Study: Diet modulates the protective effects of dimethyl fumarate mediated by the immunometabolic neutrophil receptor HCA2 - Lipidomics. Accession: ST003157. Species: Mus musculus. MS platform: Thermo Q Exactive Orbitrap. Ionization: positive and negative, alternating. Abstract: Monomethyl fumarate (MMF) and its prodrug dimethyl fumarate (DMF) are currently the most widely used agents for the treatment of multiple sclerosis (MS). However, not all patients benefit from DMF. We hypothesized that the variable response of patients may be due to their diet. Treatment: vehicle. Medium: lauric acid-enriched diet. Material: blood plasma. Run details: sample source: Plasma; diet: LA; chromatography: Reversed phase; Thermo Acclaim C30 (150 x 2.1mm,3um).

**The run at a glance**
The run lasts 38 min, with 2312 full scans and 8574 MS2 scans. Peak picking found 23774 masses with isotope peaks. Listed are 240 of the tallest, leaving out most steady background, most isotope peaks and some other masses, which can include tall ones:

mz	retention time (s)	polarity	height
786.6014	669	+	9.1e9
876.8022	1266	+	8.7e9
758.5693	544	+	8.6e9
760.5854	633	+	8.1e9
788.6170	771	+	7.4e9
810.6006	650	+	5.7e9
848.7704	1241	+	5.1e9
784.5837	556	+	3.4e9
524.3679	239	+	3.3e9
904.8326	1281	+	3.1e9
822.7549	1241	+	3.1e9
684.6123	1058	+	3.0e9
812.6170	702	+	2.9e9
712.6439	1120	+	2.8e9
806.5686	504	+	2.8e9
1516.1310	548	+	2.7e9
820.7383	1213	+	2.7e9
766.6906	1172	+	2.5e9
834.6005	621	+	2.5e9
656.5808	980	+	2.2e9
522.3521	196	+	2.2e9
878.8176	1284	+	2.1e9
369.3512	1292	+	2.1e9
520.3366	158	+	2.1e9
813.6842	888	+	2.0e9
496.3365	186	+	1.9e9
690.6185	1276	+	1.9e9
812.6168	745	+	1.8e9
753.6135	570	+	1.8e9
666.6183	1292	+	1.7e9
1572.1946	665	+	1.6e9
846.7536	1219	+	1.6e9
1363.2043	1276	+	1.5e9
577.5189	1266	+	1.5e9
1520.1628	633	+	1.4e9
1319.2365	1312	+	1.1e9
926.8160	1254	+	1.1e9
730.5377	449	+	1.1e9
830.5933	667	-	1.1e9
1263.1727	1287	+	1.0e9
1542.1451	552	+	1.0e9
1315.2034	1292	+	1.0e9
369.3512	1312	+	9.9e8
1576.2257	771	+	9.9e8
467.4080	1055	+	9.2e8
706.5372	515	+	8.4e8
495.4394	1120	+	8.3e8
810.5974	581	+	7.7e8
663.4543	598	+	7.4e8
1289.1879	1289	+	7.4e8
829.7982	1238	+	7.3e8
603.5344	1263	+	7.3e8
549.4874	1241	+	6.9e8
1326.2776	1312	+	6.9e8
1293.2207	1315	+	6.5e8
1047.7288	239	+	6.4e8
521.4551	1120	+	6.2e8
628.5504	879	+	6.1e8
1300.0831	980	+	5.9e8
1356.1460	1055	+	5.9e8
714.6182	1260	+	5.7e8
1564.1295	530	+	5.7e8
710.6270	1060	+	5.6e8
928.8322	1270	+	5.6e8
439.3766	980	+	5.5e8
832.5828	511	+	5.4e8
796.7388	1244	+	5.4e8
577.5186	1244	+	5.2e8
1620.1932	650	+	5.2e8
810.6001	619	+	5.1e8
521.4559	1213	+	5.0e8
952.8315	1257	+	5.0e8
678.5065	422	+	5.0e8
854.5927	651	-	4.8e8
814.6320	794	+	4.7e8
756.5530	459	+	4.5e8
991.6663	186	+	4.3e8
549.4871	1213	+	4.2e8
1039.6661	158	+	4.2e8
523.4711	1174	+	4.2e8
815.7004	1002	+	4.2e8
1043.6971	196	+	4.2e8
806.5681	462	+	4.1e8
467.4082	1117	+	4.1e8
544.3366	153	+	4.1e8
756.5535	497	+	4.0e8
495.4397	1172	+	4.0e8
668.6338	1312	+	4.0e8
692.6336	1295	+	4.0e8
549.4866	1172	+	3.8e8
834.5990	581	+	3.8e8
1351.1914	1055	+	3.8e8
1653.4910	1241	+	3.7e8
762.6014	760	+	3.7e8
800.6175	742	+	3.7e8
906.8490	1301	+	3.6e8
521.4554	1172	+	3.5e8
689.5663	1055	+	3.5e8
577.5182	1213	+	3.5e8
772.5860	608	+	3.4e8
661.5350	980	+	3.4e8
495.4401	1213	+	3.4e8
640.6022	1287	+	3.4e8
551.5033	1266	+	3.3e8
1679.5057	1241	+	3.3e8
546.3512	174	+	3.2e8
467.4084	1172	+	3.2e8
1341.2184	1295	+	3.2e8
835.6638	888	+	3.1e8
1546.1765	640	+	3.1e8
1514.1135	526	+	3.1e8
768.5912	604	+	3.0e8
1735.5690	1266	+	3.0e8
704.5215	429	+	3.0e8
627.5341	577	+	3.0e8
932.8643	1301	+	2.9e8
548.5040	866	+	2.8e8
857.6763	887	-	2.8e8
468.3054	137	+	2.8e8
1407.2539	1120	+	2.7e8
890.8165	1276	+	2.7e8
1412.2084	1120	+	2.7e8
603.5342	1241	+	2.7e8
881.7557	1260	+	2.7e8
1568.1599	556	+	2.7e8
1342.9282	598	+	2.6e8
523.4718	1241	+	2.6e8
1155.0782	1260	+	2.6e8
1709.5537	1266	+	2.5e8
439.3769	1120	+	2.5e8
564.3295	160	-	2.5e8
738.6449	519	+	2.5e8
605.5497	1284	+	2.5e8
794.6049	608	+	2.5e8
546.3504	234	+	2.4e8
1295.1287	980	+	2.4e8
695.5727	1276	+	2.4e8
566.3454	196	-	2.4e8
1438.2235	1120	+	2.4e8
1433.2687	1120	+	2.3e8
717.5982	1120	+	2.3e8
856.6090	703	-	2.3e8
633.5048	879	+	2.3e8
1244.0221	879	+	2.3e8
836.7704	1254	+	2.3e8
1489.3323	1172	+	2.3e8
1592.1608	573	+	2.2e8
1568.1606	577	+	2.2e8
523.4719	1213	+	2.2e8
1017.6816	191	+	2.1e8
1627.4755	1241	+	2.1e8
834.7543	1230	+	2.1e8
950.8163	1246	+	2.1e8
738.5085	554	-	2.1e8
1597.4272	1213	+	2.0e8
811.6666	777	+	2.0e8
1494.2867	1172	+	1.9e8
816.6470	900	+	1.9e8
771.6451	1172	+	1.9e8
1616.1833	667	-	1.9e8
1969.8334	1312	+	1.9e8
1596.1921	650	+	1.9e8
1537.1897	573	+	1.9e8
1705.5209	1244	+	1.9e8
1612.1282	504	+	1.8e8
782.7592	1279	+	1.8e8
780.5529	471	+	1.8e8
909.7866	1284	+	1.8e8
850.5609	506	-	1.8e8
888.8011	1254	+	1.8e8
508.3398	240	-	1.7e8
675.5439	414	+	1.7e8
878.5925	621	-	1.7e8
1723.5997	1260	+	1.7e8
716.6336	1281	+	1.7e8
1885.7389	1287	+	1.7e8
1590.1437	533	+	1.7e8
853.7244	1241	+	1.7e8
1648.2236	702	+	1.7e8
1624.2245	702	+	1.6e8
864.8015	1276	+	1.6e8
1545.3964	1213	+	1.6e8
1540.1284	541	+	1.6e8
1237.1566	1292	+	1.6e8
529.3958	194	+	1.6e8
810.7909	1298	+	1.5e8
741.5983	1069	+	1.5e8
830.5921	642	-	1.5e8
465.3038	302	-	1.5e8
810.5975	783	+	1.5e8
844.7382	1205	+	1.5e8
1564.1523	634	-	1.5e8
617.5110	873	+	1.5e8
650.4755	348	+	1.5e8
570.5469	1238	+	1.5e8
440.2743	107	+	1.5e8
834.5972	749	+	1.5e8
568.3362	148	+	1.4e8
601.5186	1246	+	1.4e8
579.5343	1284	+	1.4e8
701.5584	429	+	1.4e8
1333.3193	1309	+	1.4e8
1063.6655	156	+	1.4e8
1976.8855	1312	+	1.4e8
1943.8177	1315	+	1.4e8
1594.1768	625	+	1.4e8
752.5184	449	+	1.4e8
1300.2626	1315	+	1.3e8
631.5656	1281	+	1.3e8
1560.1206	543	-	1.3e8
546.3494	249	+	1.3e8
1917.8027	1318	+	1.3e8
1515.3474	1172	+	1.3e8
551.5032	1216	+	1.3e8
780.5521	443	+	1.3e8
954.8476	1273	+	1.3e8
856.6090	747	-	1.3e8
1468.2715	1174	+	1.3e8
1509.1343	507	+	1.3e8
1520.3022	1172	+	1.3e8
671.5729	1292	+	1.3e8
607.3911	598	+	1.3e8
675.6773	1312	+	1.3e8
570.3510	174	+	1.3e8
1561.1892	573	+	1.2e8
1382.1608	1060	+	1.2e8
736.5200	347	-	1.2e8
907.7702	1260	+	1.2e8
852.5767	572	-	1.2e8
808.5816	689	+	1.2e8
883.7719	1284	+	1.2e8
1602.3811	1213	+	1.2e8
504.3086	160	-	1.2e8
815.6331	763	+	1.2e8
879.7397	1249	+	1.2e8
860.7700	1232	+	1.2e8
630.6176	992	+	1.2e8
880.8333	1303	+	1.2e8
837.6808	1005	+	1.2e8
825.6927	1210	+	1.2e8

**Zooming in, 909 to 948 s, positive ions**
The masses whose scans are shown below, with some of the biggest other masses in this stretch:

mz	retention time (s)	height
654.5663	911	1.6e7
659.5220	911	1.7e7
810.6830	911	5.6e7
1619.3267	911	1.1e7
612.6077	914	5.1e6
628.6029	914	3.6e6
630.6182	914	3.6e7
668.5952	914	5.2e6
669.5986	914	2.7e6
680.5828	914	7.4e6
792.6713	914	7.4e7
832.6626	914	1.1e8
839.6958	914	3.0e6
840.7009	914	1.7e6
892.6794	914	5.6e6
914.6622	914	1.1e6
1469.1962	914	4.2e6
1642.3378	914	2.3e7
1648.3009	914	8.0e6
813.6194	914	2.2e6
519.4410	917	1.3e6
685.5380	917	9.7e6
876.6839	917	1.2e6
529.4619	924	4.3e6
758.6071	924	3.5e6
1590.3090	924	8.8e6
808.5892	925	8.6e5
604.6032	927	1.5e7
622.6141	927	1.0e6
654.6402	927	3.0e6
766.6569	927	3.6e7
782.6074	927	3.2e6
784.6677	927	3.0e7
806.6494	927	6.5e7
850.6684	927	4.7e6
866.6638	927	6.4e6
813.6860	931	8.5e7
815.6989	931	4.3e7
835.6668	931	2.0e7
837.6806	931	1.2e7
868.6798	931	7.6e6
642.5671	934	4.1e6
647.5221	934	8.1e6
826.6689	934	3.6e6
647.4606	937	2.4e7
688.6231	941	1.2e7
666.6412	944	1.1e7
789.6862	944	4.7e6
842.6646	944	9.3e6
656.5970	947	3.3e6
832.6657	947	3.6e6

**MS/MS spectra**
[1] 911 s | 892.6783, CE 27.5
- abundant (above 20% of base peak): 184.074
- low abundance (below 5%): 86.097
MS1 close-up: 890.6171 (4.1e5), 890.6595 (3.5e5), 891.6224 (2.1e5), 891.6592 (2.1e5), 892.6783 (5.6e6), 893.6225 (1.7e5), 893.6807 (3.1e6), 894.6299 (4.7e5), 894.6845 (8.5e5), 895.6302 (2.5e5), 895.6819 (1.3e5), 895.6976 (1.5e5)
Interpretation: Lipid PC 44:5 (C52H94NO8P, [M+H]+); chains and positions are not fixed.
Fragment ions:
184.074 = C5H15NO4P+
86.097 = C5H12N+

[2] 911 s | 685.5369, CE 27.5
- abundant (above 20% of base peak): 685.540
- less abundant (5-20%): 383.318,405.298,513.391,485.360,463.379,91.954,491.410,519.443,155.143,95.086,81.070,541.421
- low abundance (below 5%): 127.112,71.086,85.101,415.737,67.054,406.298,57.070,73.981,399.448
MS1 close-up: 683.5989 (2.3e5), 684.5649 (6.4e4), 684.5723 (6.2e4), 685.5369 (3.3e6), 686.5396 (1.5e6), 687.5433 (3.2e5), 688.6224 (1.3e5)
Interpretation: Tentative composition C41H74NaO6+.
Fragment ions:
685.540 = C41H74NaO6+ precursor
541.421 = C33H58NaO4+
513.391 = C31H54NaO4+
485.360 = C29H50NaO4+
405.298 = C23H42NaO4+
383.318 = C23H43O4+
155.143 = C10H19O+
127.112 = C8H15O+
95.086 = C7H11+
85.101 = C6H13+
81.070 = C6H9+
71.086 = C5H11+
67.054 = C5H7+
57.070 = C4H9+

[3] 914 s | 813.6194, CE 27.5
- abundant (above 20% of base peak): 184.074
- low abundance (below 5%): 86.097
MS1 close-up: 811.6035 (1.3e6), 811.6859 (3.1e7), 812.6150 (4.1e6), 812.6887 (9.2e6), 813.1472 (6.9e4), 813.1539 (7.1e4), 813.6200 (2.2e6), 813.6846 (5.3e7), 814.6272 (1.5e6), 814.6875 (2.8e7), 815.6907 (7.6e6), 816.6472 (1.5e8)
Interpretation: Probably PC 38:3, C46H86NO8P, as [M+H]+. The selected precursor is its M+1 isotope peak. The spectrum may be mixed.

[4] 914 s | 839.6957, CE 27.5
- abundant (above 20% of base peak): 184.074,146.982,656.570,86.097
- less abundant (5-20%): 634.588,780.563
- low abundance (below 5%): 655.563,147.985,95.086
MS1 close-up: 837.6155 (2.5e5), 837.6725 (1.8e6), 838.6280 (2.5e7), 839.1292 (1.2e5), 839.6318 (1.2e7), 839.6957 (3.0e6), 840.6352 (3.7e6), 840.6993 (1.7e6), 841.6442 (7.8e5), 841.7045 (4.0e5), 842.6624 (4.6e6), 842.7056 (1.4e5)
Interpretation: Probably SM 44:3;O2, C49H95N2O6P, as [M+H]+. A better scan would help confirm this. The spectrum may be mixed.
Fragment ions:
634.588 = C37H81NO4P+
184.074 = C5H15NO4P+
86.097 = C5H12N+

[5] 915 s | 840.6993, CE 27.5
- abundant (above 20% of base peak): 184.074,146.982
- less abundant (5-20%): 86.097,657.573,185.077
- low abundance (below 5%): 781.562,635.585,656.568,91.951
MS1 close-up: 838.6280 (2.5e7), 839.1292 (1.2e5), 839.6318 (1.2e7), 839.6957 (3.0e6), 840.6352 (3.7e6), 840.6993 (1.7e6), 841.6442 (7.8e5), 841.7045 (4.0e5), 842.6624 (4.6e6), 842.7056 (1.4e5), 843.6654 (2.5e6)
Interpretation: Probably SM 44:3;O2, C49H95N2O6P, as [M+H]+. The selected precursor is its M+1 isotope peak. The spectrum may be mixed.

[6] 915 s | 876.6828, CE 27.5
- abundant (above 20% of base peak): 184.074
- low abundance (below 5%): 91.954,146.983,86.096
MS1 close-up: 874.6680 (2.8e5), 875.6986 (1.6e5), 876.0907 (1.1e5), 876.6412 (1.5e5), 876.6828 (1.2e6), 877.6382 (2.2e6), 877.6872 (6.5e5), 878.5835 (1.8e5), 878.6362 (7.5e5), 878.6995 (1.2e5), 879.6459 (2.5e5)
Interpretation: C52H95NO7P+; most likely C52H94NO7P as [M+H]+. No structure assigned. Likely class: Glycerophospholipids.
Fragment ions:
184.074 = C5H15NO4P+

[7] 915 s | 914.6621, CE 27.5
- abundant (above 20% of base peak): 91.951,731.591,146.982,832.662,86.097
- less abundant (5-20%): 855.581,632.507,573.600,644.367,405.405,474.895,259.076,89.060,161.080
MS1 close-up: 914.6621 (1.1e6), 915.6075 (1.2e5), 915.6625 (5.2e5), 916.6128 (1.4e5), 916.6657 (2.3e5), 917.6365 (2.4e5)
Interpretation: Appears at about the same time as scan 1, and together they fit one molecule, C52H94NO8P, as [M+H]+ there and [M+Na]+ here. So this ion is probably C52H94NNaO8P+.
Fragment ions:
644.367 = C34H56NNaO7P+
405.405 = C26H54NaO+
259.076 = C18H11O2+
161.080 = C7H13O4+
146.982 = C2H5NaO4P+
86.097 = C5H12N+

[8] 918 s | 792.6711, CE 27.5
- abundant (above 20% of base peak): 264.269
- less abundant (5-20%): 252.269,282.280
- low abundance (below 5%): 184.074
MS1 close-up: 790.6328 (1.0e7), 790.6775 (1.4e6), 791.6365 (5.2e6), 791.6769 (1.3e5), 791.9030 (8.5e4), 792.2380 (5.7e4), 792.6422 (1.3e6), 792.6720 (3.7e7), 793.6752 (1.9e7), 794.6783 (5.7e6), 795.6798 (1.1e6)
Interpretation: Probably HexCer 42:2;O2, C48H91NO8, as [M+H-H2O]+.
Fragment ions:
282.280 = C18H36NO+
264.269 = C18H34N+
252.269 = C17H34N+

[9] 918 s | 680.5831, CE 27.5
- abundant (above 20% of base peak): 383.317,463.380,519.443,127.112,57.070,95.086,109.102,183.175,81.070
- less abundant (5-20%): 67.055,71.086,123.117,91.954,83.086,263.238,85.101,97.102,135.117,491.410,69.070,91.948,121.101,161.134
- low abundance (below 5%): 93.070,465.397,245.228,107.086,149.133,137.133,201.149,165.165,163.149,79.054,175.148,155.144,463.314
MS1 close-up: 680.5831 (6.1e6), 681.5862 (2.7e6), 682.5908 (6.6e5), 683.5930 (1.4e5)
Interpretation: Level 3: TG 38:2 | C41H74O6 | [M+NH4]+.
Fragment ions:
519.443 = C33H59O4+
491.410 = C31H55O4+
465.397 = C29H53O4+
463.380 = C29H51O4+
383.317 = C23H43O4+
263.238 = C18H31O+
245.228 = C18H29+
201.149 = C11H21O3+
183.175 = C12H23O+
165.165 = C12H21+
161.134 = C12H17+
149.133 = C11H17+
137.133 = C10H17+
135.117 = C10H15+
127.112 = C8H15O+
123.117 = C9H15+
121.101 = C9H13+
109.102 = C8H13+
107.086 = C8H11+
97.102 = C7H13+
95.086 = C7H11+
93.070 = C7H9+
85.101 = C6H13+
83.086 = C6H11+
81.070 = C6H9+
71.086 = C5H11+
69.070 = C5H9+
67.055 = C5H7+
57.070 = C4H9+

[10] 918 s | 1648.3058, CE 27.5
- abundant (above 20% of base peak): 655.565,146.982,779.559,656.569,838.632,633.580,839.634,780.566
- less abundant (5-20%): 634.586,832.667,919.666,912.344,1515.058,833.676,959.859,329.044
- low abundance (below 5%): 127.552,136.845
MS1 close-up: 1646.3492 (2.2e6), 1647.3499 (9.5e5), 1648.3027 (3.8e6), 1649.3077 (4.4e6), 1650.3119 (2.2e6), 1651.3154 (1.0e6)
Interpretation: Tentative composition C96H181N2O14P2+. This ion alone may not settle the call. Some main peaks are unassigned, so the spectrum may be mixed.

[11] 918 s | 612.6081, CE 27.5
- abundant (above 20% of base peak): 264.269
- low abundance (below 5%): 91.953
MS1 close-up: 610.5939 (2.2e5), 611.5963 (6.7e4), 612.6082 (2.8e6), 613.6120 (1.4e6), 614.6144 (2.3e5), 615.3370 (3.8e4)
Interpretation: Tentatively the lipid Cer 42:2;O2 (C42H81NO3, [M+H-2H2O]+).
Fragment ions:
264.269 = C18H34N+

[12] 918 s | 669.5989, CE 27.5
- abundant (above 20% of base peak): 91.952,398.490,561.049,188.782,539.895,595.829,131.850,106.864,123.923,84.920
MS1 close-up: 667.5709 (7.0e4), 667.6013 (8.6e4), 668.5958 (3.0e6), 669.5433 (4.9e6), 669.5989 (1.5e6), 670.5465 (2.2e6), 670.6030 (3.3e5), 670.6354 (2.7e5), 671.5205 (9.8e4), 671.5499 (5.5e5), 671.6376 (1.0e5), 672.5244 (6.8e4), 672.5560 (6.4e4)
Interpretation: Likely inorganic or metal-containing ion. The spectrum may be mixed.

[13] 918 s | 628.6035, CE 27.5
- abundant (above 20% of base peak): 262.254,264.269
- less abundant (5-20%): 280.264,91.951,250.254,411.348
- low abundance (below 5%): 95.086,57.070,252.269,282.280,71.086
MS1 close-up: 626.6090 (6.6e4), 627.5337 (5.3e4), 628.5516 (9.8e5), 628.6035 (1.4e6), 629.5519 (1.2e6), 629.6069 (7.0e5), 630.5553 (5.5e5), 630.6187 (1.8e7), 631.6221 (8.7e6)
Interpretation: Tentatively the lipid Cer 42:3;O2 (C42H79NO3, [M+H-H2O]+).
Fragment ions:
280.264 = C18H34NO+
264.269 = C18H34N+
262.254 = C18H32N+
250.254 = C17H32N+
95.086 = C7H11+

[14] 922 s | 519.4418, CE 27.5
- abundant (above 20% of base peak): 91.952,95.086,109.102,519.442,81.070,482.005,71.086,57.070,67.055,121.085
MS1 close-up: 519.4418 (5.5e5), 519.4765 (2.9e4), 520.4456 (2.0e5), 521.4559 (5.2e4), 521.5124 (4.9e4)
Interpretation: Elutes with scan 9, which has this ion among its fragments, so it may be a piece broken off in the ion source. Without that clue: By mass alone: 109.102 C8H13+, 95.086 C7H11+, 81.070 C6H9+, 71.086 C5H11+, 67.055 C5H7+, 57.070 C4H9+.

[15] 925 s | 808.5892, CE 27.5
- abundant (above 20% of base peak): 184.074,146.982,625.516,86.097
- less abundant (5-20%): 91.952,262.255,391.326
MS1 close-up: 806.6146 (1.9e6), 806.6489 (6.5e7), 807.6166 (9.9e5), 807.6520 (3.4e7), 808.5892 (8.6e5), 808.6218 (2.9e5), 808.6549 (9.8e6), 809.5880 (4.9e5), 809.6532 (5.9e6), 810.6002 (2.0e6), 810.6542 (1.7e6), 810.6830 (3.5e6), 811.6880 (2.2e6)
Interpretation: C46H83NO8P+; most likely C46H82NO8P as [M+H]+. No structure assigned. Likely class: Glycerophospholipids. A better scan would help confirm this. The spectrum may be mixed.
Fragment ions:
262.255 = C18H32N+
184.074 = C5H15NO4P+
86.097 = C5H12N+

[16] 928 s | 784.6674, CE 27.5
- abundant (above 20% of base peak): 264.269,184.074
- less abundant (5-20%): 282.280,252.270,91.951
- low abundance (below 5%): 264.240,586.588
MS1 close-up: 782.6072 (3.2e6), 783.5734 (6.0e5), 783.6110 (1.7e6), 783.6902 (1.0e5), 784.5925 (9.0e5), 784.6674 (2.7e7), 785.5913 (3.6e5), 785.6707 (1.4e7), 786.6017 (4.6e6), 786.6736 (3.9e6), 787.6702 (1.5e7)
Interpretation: Lipid: HexCer 18:1;O2/22:0 (C46H89NO8, [M+H]+).
Fragment ions:
282.280 = C18H36NO+
264.269 = C18H34N+
252.270 = C17H34N+

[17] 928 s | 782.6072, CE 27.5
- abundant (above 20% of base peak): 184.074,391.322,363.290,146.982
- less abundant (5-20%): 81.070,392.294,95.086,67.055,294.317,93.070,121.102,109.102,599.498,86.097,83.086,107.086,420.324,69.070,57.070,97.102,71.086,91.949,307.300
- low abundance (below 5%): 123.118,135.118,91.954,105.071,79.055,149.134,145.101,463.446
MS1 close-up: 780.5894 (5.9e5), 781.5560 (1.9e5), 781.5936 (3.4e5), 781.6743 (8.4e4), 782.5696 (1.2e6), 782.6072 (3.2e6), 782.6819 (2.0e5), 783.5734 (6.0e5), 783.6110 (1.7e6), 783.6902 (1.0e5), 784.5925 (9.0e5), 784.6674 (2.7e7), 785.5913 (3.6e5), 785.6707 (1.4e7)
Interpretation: The ion is C45H85NO7P+. Likely class: Glycerophospholipids.
Fragment ions:
420.324 = C22H47NO4P+
391.322 = C25H43O3+
363.290 = C23H39O3+
307.300 = C21H39O+
294.317 = C20H40N+
184.074 = C5H15NO4P+
135.118 = C10H15+
123.118 = C9H15+
121.102 = C9H13+
109.102 = C8H13+
107.086 = C8H11+
105.071 = C8H9+
97.102 = C7H13+
95.086 = C7H11+
93.070 = C7H9+
86.097 = C5H12N+
83.086 = C6H11+
81.070 = C6H9+
71.086 = C5H11+
69.070 = C5H9+
67.055 = C5H7+
57.070 = C4H9+

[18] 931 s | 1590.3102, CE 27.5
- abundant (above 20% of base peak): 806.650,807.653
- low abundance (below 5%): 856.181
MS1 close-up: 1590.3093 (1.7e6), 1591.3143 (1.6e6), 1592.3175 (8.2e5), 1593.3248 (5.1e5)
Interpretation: Comes out with scan 16, and together they fit one molecule, C46H89NO8, as [M+H]+ there and [2M+Na]+ here. The ion is then C92H178N2NaO16+.

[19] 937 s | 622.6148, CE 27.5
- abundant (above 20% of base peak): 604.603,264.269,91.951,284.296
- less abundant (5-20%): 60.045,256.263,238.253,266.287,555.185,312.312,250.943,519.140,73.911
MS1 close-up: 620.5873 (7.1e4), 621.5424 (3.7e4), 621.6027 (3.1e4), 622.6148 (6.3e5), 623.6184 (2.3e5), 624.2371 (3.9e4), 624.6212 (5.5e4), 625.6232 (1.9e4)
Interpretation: C40H80NO3+; most likely C40H79NO3 as [M+H]+. No structure assigned. Likely class: Sphingolipids.
Fragment ions:
604.603 = C40H78NO2+ (loss of H2O)
284.296 = C18H38NO+
264.269 = C18H34N+
256.263 = C16H34NO+
238.253 = C16H32N+
60.045 = C2H6NO+

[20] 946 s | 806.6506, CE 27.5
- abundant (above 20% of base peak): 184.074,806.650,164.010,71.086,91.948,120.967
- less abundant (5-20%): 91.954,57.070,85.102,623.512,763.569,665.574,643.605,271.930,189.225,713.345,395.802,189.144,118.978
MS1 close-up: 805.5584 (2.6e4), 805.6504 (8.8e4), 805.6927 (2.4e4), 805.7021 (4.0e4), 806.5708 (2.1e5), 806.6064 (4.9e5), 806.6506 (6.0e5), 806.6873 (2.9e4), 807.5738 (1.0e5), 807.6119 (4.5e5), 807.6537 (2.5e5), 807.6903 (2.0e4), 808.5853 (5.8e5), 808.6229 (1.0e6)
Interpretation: This mass peaks at the same time as that of scan 16, and the two masses fit one molecule, C46H89NO8, as [M+H]+ there and [M+Na]+ here. Without that clue: Probably PC 37:0, C45H90NO8P, as [M+H]+. The selected precursor is its M+2 isotope peak. The spectrum may be mixed.

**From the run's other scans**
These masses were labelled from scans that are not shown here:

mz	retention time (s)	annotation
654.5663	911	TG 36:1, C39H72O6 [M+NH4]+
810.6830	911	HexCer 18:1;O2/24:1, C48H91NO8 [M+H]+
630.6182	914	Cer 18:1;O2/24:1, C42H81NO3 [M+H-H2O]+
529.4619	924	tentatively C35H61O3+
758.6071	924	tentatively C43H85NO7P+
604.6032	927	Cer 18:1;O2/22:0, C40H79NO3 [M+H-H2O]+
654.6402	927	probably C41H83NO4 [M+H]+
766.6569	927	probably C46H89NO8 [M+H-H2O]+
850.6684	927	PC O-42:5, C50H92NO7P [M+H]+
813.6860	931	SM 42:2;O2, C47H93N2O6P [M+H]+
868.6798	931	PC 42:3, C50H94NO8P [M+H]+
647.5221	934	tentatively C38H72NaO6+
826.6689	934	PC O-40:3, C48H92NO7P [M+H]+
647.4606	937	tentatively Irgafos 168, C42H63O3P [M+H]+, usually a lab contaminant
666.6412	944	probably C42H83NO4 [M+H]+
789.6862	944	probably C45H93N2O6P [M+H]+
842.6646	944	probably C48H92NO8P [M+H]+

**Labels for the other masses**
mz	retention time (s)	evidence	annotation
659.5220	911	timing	probably [M+Na]+ of the molecule that gives 654.5663 (TG 36:1)
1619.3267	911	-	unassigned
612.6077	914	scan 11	tentatively Cer 42:2;O2, C42H81NO3 [M+H-2H2O]+
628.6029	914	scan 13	tentatively Cer 42:3;O2, C42H79NO3 [M+H-H2O]+
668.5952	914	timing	probably [M+Na]+ of the molecule that gives 628.6029 (tentatively Cer 42:3;O2)
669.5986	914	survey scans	probably an isotope peak of 668.5952
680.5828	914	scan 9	TG 38:2, C41H74O6 [M+NH4]+
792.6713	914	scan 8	likely HexCer 42:2;O2, C48H91NO8 [M+H-H2O]+
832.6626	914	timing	probably [M+Na]+ of the molecule that gives 792.6713 (likely HexCer 42:2;O2)
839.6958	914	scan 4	likely SM 44:3;O2, C49H95N2O6P [M+H]+ (the spectrum may be mixed)
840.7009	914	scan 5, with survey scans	probably an isotope peak of 839.6958
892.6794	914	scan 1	PC 44:5, C52H94NO8P [M+H]+
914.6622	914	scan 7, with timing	probably [M+Na]+ of the molecule that gives 892.6794 (PC 44:5)
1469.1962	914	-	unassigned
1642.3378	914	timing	probably [2M+Na]+ of the molecule that gives 792.6713 (likely HexCer 42:2;O2)
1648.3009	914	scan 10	tentatively C96H181N2O14P2+ (the spectrum may be mixed)
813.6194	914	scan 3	perhaps an isotope peak of C46H87NO8P+
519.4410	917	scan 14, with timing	probably an in-source fragment of the molecule that gives 680.5828 (TG 38:2)
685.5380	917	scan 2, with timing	probably [M+Na]+ of the molecule that gives 680.5828 (TG 38:2)
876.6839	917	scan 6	probably C52H94NO7P [M+H]+
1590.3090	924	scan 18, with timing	probably [2M+Na]+ of the molecule that gives 784.6677 (HexCer 18:1;O2/22:0)
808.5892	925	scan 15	probably C46H82NO8P [M+H]+ (the spectrum may be mixed)
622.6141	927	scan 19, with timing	probably [M+H]+ of the molecule that gives 604.6032 (Cer 18:1;O2/22:0)
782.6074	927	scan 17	C45H85NO7P+
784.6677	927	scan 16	HexCer 18:1;O2/22:0, C46H89NO8 [M+H]+
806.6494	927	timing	probably [M+Na]+ of the molecule that gives 784.6677 (HexCer 18:1;O2/22:0)
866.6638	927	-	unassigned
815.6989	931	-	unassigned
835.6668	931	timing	probably [M+Na]+ of the molecule that gives 813.6860 (SM 42:2;O2)
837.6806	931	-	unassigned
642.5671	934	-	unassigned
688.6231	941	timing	probably [M+Na]+ of the molecule that gives 666.6412 (C42H83NO4)
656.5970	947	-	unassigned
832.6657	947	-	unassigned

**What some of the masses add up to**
- At 911 s, 2 masses probably come from one molecule, TG 36:1 (C39H72O6): 654.5663 [M+NH4]+ and 659.5220 [M+Na]+.
- At 914 s, 3 masses probably come from one molecule, TG 38:2 (C41H74O6): 680.5828 [M+NH4]+, 685.5380 [M+Na]+ and 519.4410 fragment.
- At 914 s, 2 masses probably come from one molecule, PC 44:5 (C52H94NO8P): 892.6794 [M+H]+ and 914.6622 [M+Na]+.
- At 914 s, 3 masses probably come from one molecule, likely HexCer 42:2;O2 (C48H91NO8): 792.6713 [M+H-H2O]+, 832.6626 [M+Na]+ and 1642.3378 [2M+Na]+.
- At 914 s, 2 masses probably come from one molecule, tentatively Cer 42:3;O2 (C42H79NO3): 628.6029 [M+H-H2O]+ and 668.5952 [M+Na]+.
- At 927 s, 3 masses probably come from one molecule, HexCer 18:1;O2/22:0 (C46H89NO8): 784.6677 [M+H]+, 806.6494 [M+Na]+ and 1590.3090 [2M+Na]+.
- At 927 s, 2 masses probably come from one molecule, Cer 18:1;O2/22:0 (C40H79NO3): 604.6032 [M+H-H2O]+ and 622.6141 [M+H]+.
- At 931 s, 2 masses probably come from one molecule, SM 42:2;O2 (C47H93N2O6P): 813.6860 [M+H]+ and 835.6668 [M+Na]+.
- At 944 s, 2 masses probably come from one molecule, C42H83NO4: 666.6412 [M+H]+ and 688.6231 [M+Na]+.